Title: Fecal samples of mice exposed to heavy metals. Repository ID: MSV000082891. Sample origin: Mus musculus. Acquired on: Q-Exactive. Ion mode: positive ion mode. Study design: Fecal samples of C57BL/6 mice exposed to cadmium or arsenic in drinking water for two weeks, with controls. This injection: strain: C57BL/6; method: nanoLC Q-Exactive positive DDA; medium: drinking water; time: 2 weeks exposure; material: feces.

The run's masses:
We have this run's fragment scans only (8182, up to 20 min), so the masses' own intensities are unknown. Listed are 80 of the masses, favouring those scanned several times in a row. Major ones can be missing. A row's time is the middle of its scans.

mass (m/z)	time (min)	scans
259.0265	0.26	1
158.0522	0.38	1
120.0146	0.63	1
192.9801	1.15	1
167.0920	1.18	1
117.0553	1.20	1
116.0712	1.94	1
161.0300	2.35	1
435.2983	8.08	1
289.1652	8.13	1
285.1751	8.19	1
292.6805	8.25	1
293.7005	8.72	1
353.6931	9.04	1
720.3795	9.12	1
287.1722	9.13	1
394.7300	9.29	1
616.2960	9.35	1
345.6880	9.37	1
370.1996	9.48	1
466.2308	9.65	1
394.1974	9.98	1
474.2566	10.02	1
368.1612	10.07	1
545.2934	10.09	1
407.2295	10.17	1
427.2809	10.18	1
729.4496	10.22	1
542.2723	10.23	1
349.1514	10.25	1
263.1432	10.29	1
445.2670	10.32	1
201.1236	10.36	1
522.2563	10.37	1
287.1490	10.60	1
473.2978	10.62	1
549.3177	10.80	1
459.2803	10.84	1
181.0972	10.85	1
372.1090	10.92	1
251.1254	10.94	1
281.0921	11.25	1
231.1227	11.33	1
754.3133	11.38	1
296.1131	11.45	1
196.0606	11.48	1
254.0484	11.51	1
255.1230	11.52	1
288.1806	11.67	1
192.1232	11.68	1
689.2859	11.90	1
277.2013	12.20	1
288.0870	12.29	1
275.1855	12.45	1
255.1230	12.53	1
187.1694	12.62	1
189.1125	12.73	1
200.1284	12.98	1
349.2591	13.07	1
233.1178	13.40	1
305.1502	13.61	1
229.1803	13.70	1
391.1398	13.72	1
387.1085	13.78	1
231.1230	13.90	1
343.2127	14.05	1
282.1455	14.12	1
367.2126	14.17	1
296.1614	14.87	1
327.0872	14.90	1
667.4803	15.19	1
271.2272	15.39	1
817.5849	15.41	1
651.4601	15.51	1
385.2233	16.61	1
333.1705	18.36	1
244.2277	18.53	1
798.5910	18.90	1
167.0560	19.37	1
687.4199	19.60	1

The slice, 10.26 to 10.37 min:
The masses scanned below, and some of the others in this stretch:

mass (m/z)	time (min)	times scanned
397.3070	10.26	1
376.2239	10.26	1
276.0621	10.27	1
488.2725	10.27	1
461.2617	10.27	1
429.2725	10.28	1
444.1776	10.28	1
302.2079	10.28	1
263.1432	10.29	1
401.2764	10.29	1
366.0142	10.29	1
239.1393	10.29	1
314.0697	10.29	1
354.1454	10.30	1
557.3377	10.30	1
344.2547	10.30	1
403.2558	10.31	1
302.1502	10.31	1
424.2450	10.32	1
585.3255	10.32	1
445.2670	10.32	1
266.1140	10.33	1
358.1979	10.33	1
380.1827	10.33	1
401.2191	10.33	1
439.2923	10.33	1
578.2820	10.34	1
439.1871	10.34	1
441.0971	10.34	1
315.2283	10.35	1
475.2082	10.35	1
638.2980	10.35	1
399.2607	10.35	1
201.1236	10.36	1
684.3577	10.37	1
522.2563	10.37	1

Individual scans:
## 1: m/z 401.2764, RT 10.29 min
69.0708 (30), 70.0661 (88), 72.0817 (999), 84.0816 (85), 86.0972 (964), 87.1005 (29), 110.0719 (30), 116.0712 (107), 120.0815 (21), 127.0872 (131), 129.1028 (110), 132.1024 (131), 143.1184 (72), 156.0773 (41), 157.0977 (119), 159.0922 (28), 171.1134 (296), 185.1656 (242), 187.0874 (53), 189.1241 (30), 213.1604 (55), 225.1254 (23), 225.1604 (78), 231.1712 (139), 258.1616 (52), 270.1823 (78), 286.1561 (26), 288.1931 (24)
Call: C19H37N4O5+; most likely C19H36N4O5 as [M+H]+. No structure assigned. Class: Polypeptides.

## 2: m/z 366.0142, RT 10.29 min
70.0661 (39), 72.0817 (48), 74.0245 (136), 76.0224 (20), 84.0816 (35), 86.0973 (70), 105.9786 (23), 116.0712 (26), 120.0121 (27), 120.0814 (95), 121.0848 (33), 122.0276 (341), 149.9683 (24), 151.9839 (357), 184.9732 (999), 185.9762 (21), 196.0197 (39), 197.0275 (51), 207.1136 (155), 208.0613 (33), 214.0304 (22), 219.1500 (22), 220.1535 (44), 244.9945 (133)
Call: Fragments with one fitting formula: 120.0814 C8H10N+, 86.0973 C5H12N+, 74.0245 C2H4NO2+. Ranked ion formulas (unconfirmed): C15H13ClN3O2S2+, score 0.23.

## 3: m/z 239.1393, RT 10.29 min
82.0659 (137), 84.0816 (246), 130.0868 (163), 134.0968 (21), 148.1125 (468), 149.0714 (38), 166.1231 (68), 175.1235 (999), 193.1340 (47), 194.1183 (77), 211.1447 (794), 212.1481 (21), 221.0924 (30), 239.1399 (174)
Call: Best ion formula, uncertain: C12H19N2O3+. Class: Carboxylic acids and derivatives.
Structure candidates for C12H18N2O3 [M+H]+, most likely first:
  2-amino-6-(2-formyl-5-methylpyrrol-1-yl)hexanoic acid, Cc1ccc(C=O)n1CCCCC(N)C(=O)O (in silico): 0.19
  other: 0.81

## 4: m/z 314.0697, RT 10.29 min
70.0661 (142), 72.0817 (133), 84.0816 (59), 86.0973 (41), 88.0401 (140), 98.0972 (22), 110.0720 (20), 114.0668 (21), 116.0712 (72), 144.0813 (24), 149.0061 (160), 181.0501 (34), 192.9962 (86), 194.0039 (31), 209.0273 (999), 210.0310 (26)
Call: C13H16NO6S+; most likely C13H15NO6S as [M+H]+. No structure assigned.

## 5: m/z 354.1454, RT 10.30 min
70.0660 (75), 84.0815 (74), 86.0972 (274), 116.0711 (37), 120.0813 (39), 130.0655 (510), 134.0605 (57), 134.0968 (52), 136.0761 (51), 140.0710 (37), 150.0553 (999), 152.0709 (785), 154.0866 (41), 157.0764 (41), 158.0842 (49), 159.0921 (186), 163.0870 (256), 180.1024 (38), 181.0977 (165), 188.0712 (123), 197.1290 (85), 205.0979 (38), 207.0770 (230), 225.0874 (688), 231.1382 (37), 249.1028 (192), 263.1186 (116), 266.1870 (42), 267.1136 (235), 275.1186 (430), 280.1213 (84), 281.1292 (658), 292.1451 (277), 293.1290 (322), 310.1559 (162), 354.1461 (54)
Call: Mass differences fit CO2 to 310.1559. C19H20N3O4+; most likely C19H19N3O4 as [M+H]+. No structure assigned.
Structure candidates for C19H19N3O4 [M+H]+, most likely first:
  Cc1ncc(CO)c(C2NC(C(=O)O)Cc3c2[nH]c2ccccc32)c1O: 0.46
  Cc1ncc(CO)c(C=NC(Cc2c[nH]c3ccccc23)C(=O)O)c1O: 0.09
  O=C(O)C1=CC(=CC=NC(Cc2c[nH]c3ccccc23)C(=O)O)CCN1: 0.03
  other: 0.42

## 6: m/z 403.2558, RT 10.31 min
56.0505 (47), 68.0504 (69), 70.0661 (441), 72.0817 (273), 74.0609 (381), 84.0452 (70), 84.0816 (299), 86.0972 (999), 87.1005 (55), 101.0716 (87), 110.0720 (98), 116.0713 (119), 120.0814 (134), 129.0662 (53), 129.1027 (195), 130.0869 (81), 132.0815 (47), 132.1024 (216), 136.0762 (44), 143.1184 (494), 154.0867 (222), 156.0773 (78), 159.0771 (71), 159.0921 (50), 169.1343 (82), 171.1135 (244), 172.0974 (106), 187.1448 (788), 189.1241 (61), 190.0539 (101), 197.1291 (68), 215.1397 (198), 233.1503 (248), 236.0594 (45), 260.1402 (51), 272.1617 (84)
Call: C18H35N4O6+; most likely C18H34N4O6 as [M+H]+. No structure assigned.

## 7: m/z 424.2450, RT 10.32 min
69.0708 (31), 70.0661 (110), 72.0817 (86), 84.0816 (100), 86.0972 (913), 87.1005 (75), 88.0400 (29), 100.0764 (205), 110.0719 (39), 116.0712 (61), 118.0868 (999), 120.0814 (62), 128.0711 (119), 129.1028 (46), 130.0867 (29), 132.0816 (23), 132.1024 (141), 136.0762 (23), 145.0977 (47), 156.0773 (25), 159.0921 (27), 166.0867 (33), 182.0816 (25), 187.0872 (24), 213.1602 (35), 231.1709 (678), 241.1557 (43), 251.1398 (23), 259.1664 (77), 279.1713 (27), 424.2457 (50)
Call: C21H34N3O6+; most likely C21H33N3O6 as [M+H]+. No structure assigned. Class: Carboxylic acids and derivatives.

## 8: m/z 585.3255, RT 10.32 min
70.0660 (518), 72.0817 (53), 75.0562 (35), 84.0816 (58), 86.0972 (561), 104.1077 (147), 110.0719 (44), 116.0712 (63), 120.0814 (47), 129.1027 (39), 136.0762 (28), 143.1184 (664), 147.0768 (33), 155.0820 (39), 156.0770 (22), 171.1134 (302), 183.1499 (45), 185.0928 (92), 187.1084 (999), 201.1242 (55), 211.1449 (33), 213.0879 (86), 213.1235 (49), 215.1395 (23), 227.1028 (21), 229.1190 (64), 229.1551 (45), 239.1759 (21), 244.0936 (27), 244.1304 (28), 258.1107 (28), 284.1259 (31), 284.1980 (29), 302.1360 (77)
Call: The ion is C26H45N6O9+.

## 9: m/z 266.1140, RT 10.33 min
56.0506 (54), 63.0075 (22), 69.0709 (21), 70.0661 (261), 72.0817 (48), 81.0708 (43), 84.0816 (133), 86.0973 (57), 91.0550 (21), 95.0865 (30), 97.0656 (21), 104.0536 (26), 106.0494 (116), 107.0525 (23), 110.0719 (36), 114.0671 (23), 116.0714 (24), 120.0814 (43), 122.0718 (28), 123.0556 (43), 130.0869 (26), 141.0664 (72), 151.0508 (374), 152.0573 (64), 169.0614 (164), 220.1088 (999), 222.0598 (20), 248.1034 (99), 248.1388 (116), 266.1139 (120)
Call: C12H16N3O4+; most likely C12H15N3O4 as [M+H]+. No structure assigned. Class: Carboxylic acids and derivatives.

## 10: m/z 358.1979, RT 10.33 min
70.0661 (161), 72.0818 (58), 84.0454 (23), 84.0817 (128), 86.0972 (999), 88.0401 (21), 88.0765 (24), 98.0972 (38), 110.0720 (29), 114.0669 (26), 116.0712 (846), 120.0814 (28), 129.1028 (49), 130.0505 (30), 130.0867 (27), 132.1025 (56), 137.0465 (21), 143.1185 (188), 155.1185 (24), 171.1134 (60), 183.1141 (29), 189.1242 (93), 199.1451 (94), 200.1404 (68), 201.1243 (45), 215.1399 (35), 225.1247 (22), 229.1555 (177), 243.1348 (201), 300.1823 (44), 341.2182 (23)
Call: C16H28N3O6+; most likely C16H27N3O6 as [M+H]+. No structure assigned. Class: Carboxylic acids and derivatives.
Structure candidates for C16H27N3O6 [M+H]+, most likely first:
  CCC(C)C(NC(=O)C(CO)NC(C)=O)C(=O)N1CCCC1C(=O)O (in silico): 0.12
  other: 0.88

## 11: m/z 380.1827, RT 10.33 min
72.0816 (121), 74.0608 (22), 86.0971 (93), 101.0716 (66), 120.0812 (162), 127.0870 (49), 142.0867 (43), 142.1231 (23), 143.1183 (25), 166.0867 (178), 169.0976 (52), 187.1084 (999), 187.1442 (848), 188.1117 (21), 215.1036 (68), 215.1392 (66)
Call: [M+H]+ of C18H25N3O6; probably Asp-Val-Phe, CC(C)C(NC(=O)C(N)CC(=O)O)C(=O)NC(Cc1ccccc1)C(=O)O or a near isomer. Class: Polypeptides.

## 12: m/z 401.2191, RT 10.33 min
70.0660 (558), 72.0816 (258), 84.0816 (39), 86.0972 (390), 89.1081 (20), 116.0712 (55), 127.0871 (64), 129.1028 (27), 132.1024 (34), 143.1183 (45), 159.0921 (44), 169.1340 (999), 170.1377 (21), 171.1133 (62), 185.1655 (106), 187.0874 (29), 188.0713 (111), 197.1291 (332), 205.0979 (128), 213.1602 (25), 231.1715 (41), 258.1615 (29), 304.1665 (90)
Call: Tentatively CC(C)C(NC(=O)C1CCCN1)C(=O)NC(Cc1c[nH]c2ccccc12)C(=O)O or a related isomer (C21H28N4O4, [M+H]+).
Structure candidates for C21H28N4O4 [M+H]+, most likely first:
  CC(C)C(NC(=O)C1CCCN1)C(=O)NC(Cc1c[nH]c2ccccc12)C(=O)O: 0.37
  other: 0.63

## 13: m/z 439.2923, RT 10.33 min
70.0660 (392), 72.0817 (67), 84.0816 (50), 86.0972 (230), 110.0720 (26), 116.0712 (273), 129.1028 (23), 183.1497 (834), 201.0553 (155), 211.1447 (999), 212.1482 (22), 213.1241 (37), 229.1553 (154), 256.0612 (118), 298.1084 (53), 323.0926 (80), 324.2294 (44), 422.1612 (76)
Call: C22H39N4O5+; most likely C22H38N4O5 as [M+H]+. No structure assigned. Class: Polypeptides.
Structure candidates for C22H38N4O5 [M+H]+, most likely first:
  CC(C)CC(N)C(=O)N1CCCC1C(=O)NC(CC(C)C)C(=O)N1CCCC1C(=O)O (in silico): 0.07
  CCC(C)C(N)C(=O)N1CCCC1C(=O)NC(CC(C)C)C(=O)N1CCCC1C(=O)O (in silico): 0.04
  CCC(C)C(NC(=O)C1CCCN1C(=O)C(N)CC(C)C)C(=O)N1CCCC1C(=O)O (in silico): 0.03
  other: 0.86

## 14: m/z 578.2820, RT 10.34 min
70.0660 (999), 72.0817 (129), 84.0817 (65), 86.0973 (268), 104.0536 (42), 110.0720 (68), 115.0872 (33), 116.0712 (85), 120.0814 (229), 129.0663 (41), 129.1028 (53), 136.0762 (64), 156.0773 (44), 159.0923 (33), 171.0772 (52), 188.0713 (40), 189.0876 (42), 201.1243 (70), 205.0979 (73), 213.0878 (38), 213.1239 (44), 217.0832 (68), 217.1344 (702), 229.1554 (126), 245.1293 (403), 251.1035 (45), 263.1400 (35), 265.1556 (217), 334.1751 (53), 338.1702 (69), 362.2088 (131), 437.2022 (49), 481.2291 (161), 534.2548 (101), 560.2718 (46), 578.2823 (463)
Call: C25H41N5NaO9+; most likely C25H41N5O9 as [M+Na]+. No structure assigned. This scan alone may not settle the call.

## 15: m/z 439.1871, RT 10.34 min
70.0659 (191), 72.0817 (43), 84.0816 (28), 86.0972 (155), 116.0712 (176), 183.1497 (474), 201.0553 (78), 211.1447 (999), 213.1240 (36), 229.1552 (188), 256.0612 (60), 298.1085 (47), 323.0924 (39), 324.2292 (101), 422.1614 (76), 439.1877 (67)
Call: Ion C24H27N2O6+; neutral C24H26N2O6, RDBE 13; structure open.

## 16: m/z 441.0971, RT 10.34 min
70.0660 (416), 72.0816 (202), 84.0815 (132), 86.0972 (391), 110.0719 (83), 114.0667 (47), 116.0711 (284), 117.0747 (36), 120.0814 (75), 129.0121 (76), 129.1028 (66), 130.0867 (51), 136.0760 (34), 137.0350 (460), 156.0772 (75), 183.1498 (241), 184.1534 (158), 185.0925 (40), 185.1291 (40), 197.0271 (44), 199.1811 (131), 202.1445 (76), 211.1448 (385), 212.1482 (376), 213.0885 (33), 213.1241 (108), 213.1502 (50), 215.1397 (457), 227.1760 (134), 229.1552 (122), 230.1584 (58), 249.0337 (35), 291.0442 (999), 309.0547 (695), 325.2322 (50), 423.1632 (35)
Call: Mass differences fit C5H8O4 to 309.0547. Fragments with one fitting formula: 116.0711 C5H10NO2+, 86.0972 C5H12N+, 84.0815 C5H10N+, 72.0816 C4H10N+, 70.0660 C4H8N+. Possible markers: 86.0972 (leucine or isoleucine immonium), 70.0660 (proline immonium).

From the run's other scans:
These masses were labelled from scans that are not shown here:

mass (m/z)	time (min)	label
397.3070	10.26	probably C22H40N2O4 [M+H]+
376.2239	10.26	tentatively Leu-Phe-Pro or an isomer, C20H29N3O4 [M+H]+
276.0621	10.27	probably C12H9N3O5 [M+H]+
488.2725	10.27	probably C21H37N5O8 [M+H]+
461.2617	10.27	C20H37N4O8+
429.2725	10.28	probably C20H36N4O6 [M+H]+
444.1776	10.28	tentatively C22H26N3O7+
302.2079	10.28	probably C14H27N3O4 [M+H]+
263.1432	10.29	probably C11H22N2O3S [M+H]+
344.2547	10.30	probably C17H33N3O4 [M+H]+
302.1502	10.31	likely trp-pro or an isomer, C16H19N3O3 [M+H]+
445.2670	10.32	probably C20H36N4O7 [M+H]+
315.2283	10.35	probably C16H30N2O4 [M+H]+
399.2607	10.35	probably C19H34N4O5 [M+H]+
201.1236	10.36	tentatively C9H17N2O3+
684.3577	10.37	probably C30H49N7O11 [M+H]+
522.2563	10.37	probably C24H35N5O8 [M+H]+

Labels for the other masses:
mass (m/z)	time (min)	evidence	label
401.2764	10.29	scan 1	probably C19H36N4O5 [M+H]+
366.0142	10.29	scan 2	not assigned
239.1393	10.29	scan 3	tentatively C12H19N2O3+
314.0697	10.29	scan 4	probably C13H15NO6S [M+H]+
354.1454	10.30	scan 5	probably C19H19N3O4 [M+H]+
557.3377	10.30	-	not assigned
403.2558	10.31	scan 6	probably C18H34N4O6 [M+H]+
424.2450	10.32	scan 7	probably C21H33N3O6 [M+H]+
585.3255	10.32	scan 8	C26H45N6O9+
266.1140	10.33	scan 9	probably C12H15N3O4 [M+H]+
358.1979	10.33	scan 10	probably C16H27N3O6 [M+H]+
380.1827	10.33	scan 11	likely Asp-Val-Phe or an isomer, C18H25N3O6 [M+H]+
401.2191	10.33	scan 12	tentatively CC(C)C(NC(=O)C1CCCN1)C(=O)NC(Cc1c[nH]c2ccccc12)C(=O)O or an isomer, C21H28N4O4 [M+H]+
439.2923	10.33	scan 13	probably C22H38N4O5 [M+H]+
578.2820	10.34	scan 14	probably C25H41N5O9 [M+Na]+
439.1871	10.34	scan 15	C24H27N2O6+
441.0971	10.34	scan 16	not assigned
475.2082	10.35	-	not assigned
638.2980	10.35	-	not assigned